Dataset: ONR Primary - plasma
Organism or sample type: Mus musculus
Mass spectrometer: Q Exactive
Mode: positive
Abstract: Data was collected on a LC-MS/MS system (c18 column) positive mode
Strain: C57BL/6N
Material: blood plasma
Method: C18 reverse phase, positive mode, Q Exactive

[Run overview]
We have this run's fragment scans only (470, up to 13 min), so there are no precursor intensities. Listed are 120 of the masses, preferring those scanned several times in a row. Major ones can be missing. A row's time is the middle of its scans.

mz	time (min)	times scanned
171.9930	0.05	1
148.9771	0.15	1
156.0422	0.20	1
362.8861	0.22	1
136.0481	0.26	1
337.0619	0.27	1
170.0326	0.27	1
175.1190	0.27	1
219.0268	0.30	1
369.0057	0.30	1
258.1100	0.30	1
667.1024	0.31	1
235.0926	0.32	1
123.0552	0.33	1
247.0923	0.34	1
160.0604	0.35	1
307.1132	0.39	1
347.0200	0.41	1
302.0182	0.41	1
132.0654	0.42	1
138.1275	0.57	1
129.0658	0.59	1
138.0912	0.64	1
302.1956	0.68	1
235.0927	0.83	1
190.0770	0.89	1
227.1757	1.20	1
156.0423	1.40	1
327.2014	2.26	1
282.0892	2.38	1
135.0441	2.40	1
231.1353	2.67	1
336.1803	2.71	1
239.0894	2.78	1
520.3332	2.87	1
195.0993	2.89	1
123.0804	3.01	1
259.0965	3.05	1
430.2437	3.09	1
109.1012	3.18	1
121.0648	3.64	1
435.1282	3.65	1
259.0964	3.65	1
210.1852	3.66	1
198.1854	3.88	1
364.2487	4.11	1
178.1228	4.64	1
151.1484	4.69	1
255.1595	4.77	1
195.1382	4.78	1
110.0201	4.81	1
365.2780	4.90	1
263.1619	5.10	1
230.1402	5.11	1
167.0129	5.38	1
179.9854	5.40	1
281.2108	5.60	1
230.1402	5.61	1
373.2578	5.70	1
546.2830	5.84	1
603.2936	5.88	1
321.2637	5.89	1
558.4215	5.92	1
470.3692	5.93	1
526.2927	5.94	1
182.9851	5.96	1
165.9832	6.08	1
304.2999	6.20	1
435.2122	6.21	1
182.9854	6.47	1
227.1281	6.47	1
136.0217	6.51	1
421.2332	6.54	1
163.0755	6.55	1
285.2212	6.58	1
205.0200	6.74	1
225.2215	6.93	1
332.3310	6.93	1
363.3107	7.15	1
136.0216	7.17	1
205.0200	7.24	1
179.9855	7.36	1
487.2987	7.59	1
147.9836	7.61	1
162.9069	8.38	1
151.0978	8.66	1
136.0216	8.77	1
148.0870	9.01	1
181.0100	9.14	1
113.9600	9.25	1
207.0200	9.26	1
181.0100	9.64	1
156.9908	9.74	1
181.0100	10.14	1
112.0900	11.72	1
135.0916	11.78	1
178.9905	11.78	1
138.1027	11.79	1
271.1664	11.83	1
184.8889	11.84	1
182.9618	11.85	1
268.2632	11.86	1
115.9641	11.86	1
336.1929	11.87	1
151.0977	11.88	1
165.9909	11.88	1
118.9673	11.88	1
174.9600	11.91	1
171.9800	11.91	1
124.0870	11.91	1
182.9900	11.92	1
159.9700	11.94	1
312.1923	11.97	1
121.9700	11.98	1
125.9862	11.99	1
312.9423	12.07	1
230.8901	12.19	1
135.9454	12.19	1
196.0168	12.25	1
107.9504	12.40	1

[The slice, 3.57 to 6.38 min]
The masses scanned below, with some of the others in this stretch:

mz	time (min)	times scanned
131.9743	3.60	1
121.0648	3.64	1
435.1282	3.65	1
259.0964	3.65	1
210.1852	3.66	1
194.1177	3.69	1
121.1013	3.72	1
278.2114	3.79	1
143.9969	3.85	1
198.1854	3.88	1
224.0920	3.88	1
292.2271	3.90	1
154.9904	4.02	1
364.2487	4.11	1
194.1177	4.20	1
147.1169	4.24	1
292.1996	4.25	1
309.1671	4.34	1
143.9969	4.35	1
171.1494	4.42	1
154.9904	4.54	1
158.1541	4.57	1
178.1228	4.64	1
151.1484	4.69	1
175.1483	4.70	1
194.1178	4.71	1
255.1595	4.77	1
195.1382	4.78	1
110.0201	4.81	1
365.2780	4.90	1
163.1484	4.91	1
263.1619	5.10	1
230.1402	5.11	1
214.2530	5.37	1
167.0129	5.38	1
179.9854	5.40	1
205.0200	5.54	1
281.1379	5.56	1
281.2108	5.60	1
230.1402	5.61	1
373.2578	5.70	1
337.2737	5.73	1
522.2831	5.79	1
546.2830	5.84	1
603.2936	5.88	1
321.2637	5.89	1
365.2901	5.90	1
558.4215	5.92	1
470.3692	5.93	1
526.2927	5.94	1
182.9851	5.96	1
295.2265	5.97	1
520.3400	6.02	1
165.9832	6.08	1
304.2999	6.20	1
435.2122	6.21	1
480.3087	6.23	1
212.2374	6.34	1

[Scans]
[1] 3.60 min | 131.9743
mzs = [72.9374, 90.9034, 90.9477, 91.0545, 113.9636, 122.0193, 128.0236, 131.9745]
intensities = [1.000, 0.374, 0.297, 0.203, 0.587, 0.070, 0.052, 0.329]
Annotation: Likely inorganic or metal-containing ion.

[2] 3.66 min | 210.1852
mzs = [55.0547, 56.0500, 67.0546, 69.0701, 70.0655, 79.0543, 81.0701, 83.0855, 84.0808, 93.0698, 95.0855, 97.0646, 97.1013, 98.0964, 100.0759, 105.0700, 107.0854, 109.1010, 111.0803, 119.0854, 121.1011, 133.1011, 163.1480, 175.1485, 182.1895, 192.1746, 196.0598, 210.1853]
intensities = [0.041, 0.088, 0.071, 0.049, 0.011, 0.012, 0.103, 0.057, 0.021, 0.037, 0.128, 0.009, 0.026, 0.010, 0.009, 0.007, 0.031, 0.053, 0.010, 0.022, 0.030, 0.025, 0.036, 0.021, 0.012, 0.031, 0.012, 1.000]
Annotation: Composition C13H24NO+; not identified further.
Assigned peaks: 55.0547 C4H7+; 56.0500 C3H6N+; 67.0546 C5H7+; 69.0701 C5H9+; 70.0655 C4H8N+; 79.0543 C6H7+; 81.0701 C6H9+; 83.0855 C6H11+; 84.0808 C5H10N+; 93.0698 C7H9+; 95.0855 C7H11+; 97.0646 C6H9O+; 97.1013 C7H13+; 98.0964 C6H12N+; 100.0759 C5H10NO+; 105.0700 C8H9+; 107.0854 C8H11+; 109.1010 C8H13+; 111.0803 C7H11O+; 121.1011 C9H13+; 133.1011 C10H13+; 163.1480 C12H19+; 175.1485 C13H19+; 182.1895 C12H24N+; 192.1746 C13H22N+; 210.1853 C13H24NO+ precursor
Structure candidates for C13H25NO2 [M+H-H2O]+, most likely first: 13-aminotridec-8-enoic acid, NCCCCC=CCCCCCCC(=O)O 0.10; none of these 0.90

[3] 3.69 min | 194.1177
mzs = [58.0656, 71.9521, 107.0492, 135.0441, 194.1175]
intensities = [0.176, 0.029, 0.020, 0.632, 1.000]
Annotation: [M]+ of C11H16NO2; best candidate, uncertain: (4-carboxyphenyl)methyl-trimethylazanium, C[N+](C)(C)Cc1ccc(C(=O)O)cc1.
Assigned peaks: 58.0656 C3H8N+; 135.0441 C8H7O2+; 194.1175 C11H16NO2+ precursor
Structure candidates for C11H16NO2 [M]+, most likely first: (4-carboxyphenyl)methyl-trimethylazanium, C[N+](C)(C)Cc1ccc(C(=O)O)cc1 0.58; (3-carboxyphenyl)methyl-trimethylazanium, C[N+](C)(C)Cc1cccc(C(=O)O)c1 0.06; none of these 0.36

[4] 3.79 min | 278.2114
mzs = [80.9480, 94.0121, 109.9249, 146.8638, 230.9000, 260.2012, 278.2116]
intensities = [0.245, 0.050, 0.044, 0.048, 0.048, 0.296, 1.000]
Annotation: Composition C17H28NO2+; not identified further.

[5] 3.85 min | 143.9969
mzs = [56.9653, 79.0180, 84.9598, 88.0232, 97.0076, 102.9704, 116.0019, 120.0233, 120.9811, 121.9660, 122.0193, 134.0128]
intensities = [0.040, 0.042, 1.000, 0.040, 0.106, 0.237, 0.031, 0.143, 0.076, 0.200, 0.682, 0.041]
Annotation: Likely inorganic or metal-containing ion. This scan alone may not settle the call.

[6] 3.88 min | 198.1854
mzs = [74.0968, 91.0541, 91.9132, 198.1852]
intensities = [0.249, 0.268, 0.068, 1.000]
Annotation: Likely formula C12H23NO ([M+H]+, ion C12H24NO+).
Assigned peaks: 74.0968 C4H12N+; 91.0541 C7H7+; 198.1852 C12H24NO+ precursor

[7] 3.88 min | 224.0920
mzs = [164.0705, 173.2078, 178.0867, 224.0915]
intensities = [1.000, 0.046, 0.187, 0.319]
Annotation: Likely formula C11H13NO4 ([M+H]+, ion C11H14NO4+).
Assigned peaks: 164.0705 C9H10NO2+; 178.0867 C10H12NO2+; 224.0915 C11H14NO4+ precursor

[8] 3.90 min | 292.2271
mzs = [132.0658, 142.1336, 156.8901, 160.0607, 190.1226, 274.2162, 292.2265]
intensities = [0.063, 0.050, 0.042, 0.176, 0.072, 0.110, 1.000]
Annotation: Tentative composition C18H30NO2+.

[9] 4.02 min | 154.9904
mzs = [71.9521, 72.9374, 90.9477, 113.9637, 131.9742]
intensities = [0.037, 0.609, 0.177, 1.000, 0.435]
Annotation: Likely inorganic or metal-containing ion.

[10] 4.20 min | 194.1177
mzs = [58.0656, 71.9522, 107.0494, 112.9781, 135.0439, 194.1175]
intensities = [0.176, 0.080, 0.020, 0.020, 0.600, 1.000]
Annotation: [M]+ of C11H16NO2; best candidate, uncertain: (4-carboxyphenyl)methyl-trimethylazanium, C[N+](C)(C)Cc1ccc(C(=O)O)cc1.
Assigned peaks: 58.0656 C3H8N+; 135.0439 C8H7O2+; 194.1175 C11H16NO2+ precursor
Structure candidates for C11H16NO2 [M]+, most likely first: (4-carboxyphenyl)methyl-trimethylazanium, C[N+](C)(C)Cc1ccc(C(=O)O)cc1 0.57; (3-carboxyphenyl)methyl-trimethylazanium, C[N+](C)(C)Cc1cccc(C(=O)O)c1 0.06; none of these 0.37

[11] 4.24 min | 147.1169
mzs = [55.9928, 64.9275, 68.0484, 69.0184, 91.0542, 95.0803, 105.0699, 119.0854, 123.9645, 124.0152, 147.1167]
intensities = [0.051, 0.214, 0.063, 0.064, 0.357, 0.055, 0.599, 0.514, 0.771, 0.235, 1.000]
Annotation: Tentative composition C11H15+.
Assigned peaks: 91.0542 C7H7+; 105.0699 C8H9+; 119.0854 C9H11+; 147.1167 C11H15+ precursor

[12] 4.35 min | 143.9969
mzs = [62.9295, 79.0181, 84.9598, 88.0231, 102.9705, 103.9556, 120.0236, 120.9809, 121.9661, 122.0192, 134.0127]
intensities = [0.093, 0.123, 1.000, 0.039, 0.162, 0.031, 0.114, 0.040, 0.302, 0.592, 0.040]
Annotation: Likely inorganic or metal-containing ion.

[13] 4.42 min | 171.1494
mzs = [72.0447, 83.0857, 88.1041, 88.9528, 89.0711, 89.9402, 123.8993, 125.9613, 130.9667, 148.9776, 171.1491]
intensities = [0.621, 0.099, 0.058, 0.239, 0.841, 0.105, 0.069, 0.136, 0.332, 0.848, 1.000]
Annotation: Tentative composition C9H19N2O+.

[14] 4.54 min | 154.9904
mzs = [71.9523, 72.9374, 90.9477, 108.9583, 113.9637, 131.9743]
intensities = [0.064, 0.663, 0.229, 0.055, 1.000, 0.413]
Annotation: Likely inorganic or metal-containing ion.

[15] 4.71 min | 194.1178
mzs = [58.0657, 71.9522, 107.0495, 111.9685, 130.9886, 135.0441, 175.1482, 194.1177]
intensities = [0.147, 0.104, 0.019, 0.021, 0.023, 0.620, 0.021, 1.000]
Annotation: [M]+ of C11H16NO2; best candidate, uncertain: (4-carboxyphenyl)methyl-trimethylazanium, C[N+](C)(C)Cc1ccc(C(=O)O)cc1.
Assigned peaks: 58.0657 C3H8N+; 135.0441 C8H7O2+; 194.1177 C11H16NO2+ precursor
Structure candidates for C11H16NO2 [M]+, most likely first: (4-carboxyphenyl)methyl-trimethylazanium, C[N+](C)(C)Cc1ccc(C(=O)O)cc1 0.57; (3-carboxyphenyl)methyl-trimethylazanium, C[N+](C)(C)Cc1cccc(C(=O)O)c1 0.06; none of these 0.37

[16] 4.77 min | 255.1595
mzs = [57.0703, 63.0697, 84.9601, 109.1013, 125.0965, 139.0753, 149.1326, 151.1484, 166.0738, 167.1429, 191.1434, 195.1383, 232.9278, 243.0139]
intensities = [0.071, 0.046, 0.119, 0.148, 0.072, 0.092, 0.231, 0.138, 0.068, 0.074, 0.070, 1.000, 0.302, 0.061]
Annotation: Likely formula C14H22O4 ([M+H]+, ion C14H23O4+).
Assigned peaks: 57.0703 C4H9+; 109.1013 C8H13+; 125.0965 C8H13O+; 139.0753 C8H11O2+; 149.1326 C11H17+; 151.1484 C11H19+; 167.1429 C11H19O+; 191.1434 C13H19O+; 195.1383 C12H19O2+

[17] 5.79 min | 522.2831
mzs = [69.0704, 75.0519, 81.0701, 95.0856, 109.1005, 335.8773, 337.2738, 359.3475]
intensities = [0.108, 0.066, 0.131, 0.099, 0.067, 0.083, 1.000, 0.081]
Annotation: Composition C24H45NO9P+; not identified further. Class: Glycerophospholipids.
Assigned peaks: 69.0704 C5H9+; 81.0701 C6H9+; 95.0856 C7H11+; 109.1005 C8H13+; 337.2738 C21H37O3+

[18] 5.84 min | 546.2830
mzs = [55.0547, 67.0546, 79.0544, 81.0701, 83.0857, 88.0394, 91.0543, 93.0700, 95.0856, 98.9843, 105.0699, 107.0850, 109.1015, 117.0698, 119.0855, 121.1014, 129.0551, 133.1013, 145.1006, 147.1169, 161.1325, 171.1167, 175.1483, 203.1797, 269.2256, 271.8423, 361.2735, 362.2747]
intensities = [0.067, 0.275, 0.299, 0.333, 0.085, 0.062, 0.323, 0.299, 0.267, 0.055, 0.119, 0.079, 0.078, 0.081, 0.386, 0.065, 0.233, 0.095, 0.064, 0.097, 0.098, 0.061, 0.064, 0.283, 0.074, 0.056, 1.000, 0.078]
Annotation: Composition C26H45NO9P+; not identified further. Class: Glycerophospholipids.
Assigned peaks: 55.0547 C4H7+; 67.0546 C5H7+; 79.0544 C6H7+; 81.0701 C6H9+; 83.0857 C6H11+; 88.0394 C3H6NO2+; 91.0543 C7H7+; 93.0700 C7H9+; 95.0856 C7H11+; 98.9843 H4O4P+; 105.0699 C8H9+; 107.0850 C8H11+; 109.1015 C8H13+; 117.0698 C9H9+; 119.0855 C9H11+; 121.1014 C9H13+; 129.0551 C6H9O3+; 133.1013 C10H13+; 145.1006 C11H13+; 147.1169 C11H15+; 161.1325 C12H17+; 171.1167 C13H15+; 175.1483 C13H19+; 203.1797 C15H23+; 269.2256 C20H29+; 361.2735 C23H37O3+

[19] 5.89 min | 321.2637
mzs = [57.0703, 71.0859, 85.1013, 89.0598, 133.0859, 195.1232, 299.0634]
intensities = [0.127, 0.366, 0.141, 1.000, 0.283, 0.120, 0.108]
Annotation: Likely formula C17H36O5 ([M+H]+, ion C17H37O5+). Class: Organooxygen compounds.
Assigned peaks: 57.0703 C4H9+; 71.0859 C5H11+; 85.1013 C6H13+; 195.1232 C8H19O5+

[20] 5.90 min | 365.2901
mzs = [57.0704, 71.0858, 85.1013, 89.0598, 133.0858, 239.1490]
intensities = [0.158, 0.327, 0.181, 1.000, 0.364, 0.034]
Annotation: Likely formula C19H40O6 ([M+H]+, ion C19H41O6+). Class: Organooxygen compounds.
Assigned peaks: 57.0704 C4H9+; 71.0858 C5H11+; 85.1013 C6H13+; 89.0598 C4H9O2+; 133.0858 C6H13O3+

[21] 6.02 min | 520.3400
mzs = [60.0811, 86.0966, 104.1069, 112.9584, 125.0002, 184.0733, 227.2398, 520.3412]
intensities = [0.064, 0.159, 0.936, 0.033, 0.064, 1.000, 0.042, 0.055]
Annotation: Fragments are those of a lysophosphatidylcholine. Mass fits LPC 18:2, C26H50NO7P, as [M+H]+.
Assigned peaks: 60.0811 C3H10N+; 86.0966 C5H12N+; 104.1069 C5H14NO+; 125.0002 C2H6O4P+; 184.0733 C5H15NO4P+; 520.3412 C26H51NO7P+ precursor

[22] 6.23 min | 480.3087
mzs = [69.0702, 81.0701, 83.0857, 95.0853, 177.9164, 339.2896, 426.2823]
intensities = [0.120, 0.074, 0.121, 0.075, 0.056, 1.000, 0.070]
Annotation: Level 3: LPE 18:1 | C23H46NO7P | [M+H]+.
Assigned peaks: 69.0702 C5H9+; 81.0701 C6H9+; 83.0857 C6H11+; 95.0853 C7H11+; 339.2896 C21H39O3+

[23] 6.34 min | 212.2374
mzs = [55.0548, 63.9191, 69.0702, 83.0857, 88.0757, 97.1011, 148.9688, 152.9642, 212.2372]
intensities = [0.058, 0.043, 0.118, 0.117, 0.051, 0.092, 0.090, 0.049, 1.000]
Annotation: Composition C14H30N+; not identified further.
Assigned peaks: 55.0548 C4H7+; 69.0702 C5H9+; 83.0857 C6H11+; 97.1011 C7H13+; 212.2372 C14H30N+ precursor

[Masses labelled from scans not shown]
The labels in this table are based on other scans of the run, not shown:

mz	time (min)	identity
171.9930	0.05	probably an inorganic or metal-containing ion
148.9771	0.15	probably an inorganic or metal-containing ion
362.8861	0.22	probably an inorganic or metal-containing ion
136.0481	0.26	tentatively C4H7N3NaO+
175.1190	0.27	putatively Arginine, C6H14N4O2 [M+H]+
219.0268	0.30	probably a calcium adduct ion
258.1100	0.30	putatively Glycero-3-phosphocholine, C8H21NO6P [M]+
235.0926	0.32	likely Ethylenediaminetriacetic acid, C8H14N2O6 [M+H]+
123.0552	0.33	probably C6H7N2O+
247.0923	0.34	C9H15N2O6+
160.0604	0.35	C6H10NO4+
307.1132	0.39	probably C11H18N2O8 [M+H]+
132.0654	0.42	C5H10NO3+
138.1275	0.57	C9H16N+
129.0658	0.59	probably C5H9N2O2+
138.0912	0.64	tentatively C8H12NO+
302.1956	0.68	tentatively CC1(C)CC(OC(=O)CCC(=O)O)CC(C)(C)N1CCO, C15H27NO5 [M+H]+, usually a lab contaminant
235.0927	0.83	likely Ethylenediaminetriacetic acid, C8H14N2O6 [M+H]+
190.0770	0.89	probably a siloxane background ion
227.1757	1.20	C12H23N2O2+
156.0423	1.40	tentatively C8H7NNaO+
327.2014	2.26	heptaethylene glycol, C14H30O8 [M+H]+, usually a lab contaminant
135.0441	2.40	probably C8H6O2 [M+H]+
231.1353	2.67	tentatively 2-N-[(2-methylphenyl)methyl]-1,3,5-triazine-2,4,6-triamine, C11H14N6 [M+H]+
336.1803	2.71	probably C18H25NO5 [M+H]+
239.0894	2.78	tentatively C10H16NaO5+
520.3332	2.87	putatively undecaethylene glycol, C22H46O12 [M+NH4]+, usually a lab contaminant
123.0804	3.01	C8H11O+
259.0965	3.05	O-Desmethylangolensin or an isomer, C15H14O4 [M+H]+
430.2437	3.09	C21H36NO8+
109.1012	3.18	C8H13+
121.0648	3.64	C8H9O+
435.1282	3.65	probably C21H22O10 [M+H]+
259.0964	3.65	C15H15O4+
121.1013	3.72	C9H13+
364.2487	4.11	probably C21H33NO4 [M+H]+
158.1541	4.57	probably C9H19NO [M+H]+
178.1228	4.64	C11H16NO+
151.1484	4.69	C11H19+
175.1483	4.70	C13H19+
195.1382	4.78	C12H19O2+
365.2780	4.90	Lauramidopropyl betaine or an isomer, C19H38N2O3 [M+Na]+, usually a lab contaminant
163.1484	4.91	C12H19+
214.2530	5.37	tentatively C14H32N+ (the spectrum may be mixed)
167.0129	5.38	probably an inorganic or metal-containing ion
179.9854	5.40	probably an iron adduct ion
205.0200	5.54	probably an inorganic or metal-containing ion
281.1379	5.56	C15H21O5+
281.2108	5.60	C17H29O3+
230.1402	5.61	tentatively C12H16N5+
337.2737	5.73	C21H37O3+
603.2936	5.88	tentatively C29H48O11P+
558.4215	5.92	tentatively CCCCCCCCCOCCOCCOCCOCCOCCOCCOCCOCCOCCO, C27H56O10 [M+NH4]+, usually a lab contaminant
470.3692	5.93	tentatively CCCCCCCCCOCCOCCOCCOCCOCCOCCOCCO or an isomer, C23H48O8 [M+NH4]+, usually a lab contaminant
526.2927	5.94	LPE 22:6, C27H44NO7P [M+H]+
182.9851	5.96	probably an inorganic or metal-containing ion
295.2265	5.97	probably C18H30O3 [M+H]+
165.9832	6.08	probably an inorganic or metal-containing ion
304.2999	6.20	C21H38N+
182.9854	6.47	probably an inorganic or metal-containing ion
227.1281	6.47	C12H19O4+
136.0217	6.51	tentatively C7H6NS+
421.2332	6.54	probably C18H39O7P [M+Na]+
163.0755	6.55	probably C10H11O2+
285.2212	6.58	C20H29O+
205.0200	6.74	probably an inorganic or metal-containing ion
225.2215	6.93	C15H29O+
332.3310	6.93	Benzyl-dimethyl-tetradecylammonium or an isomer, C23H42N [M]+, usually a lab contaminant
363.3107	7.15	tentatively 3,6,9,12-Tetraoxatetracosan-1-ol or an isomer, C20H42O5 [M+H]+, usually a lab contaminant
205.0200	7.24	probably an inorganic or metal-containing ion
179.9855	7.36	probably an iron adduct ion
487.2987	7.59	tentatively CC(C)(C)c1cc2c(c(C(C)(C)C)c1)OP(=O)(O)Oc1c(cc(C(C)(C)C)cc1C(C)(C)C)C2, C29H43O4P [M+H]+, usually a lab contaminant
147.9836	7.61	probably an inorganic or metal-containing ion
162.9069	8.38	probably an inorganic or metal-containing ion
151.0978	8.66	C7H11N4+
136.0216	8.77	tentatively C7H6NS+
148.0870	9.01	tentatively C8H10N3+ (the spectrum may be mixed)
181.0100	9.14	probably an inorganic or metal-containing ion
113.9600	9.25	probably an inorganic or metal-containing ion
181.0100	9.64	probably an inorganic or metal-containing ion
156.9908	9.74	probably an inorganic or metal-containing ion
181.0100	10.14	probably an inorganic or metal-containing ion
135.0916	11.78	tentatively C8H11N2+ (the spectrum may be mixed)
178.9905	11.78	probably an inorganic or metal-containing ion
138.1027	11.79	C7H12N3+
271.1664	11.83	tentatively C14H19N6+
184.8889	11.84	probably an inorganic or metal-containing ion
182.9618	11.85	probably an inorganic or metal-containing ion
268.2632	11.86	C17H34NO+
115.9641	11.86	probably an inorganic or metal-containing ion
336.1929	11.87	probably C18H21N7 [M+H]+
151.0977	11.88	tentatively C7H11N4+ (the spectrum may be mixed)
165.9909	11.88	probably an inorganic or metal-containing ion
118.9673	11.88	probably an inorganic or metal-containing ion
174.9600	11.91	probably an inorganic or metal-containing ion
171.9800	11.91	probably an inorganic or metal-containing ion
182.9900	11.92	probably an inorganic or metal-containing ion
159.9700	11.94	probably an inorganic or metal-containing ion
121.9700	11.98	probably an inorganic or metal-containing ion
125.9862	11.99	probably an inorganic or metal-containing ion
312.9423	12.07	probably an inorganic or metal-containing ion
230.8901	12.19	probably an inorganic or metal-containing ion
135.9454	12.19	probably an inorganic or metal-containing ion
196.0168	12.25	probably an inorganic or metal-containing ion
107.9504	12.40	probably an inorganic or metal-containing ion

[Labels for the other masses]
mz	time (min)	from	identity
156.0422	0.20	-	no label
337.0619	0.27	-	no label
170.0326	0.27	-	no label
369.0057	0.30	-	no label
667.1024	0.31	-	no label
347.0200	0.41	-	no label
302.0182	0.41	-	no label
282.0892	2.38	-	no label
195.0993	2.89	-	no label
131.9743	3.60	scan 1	probably an inorganic or metal-containing ion
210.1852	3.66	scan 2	C13H24NO+
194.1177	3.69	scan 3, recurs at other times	tentatively (4-carboxyphenyl)methyl-trimethylazanium, C11H16NO2 [M]+, usually a lab contaminant (perhaps background, or a peak's tail)
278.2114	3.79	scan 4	probably C17H28NO2+
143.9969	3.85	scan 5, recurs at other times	probably an inorganic or metal-containing ion (perhaps background, or a peak's tail)
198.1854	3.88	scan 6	probably C12H23NO [M+H]+
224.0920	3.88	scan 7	probably C11H13NO4 [M+H]+
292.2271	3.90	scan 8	tentatively C18H30NO2+
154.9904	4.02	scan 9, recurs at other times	probably an inorganic or metal-containing ion (perhaps background, or a peak's tail)
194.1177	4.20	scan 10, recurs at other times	tentatively (4-carboxyphenyl)methyl-trimethylazanium, C11H16NO2 [M]+, usually a lab contaminant (perhaps background, or a peak's tail)
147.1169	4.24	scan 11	tentatively C11H15+
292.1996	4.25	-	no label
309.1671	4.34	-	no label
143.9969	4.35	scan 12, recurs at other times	probably an inorganic or metal-containing ion (perhaps background, or a peak's tail)
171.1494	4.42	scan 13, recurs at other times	tentatively C9H19N2O+ (perhaps background, or a peak's tail)
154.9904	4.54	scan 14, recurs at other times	probably an inorganic or metal-containing ion (perhaps background, or a peak's tail)
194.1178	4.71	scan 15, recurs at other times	tentatively (4-carboxyphenyl)methyl-trimethylazanium, C11H16NO2 [M]+, usually a lab contaminant (perhaps background, or a peak's tail)
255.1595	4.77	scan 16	probably C14H22O4 [M+H]+
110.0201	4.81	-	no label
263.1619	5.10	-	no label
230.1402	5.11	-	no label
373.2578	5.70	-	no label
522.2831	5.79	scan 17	C24H45NO9P+
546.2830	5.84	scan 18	C26H45NO9P+
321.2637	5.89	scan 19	probably C17H36O5 [M+H]+
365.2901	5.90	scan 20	probably C19H40O6 [M+H]+
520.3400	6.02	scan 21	LPC 18:2, C26H50NO7P [M+H]+
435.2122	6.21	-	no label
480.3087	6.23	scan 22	LPE 18:1, C23H46NO7P [M+H]+
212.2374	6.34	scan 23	C14H30N+
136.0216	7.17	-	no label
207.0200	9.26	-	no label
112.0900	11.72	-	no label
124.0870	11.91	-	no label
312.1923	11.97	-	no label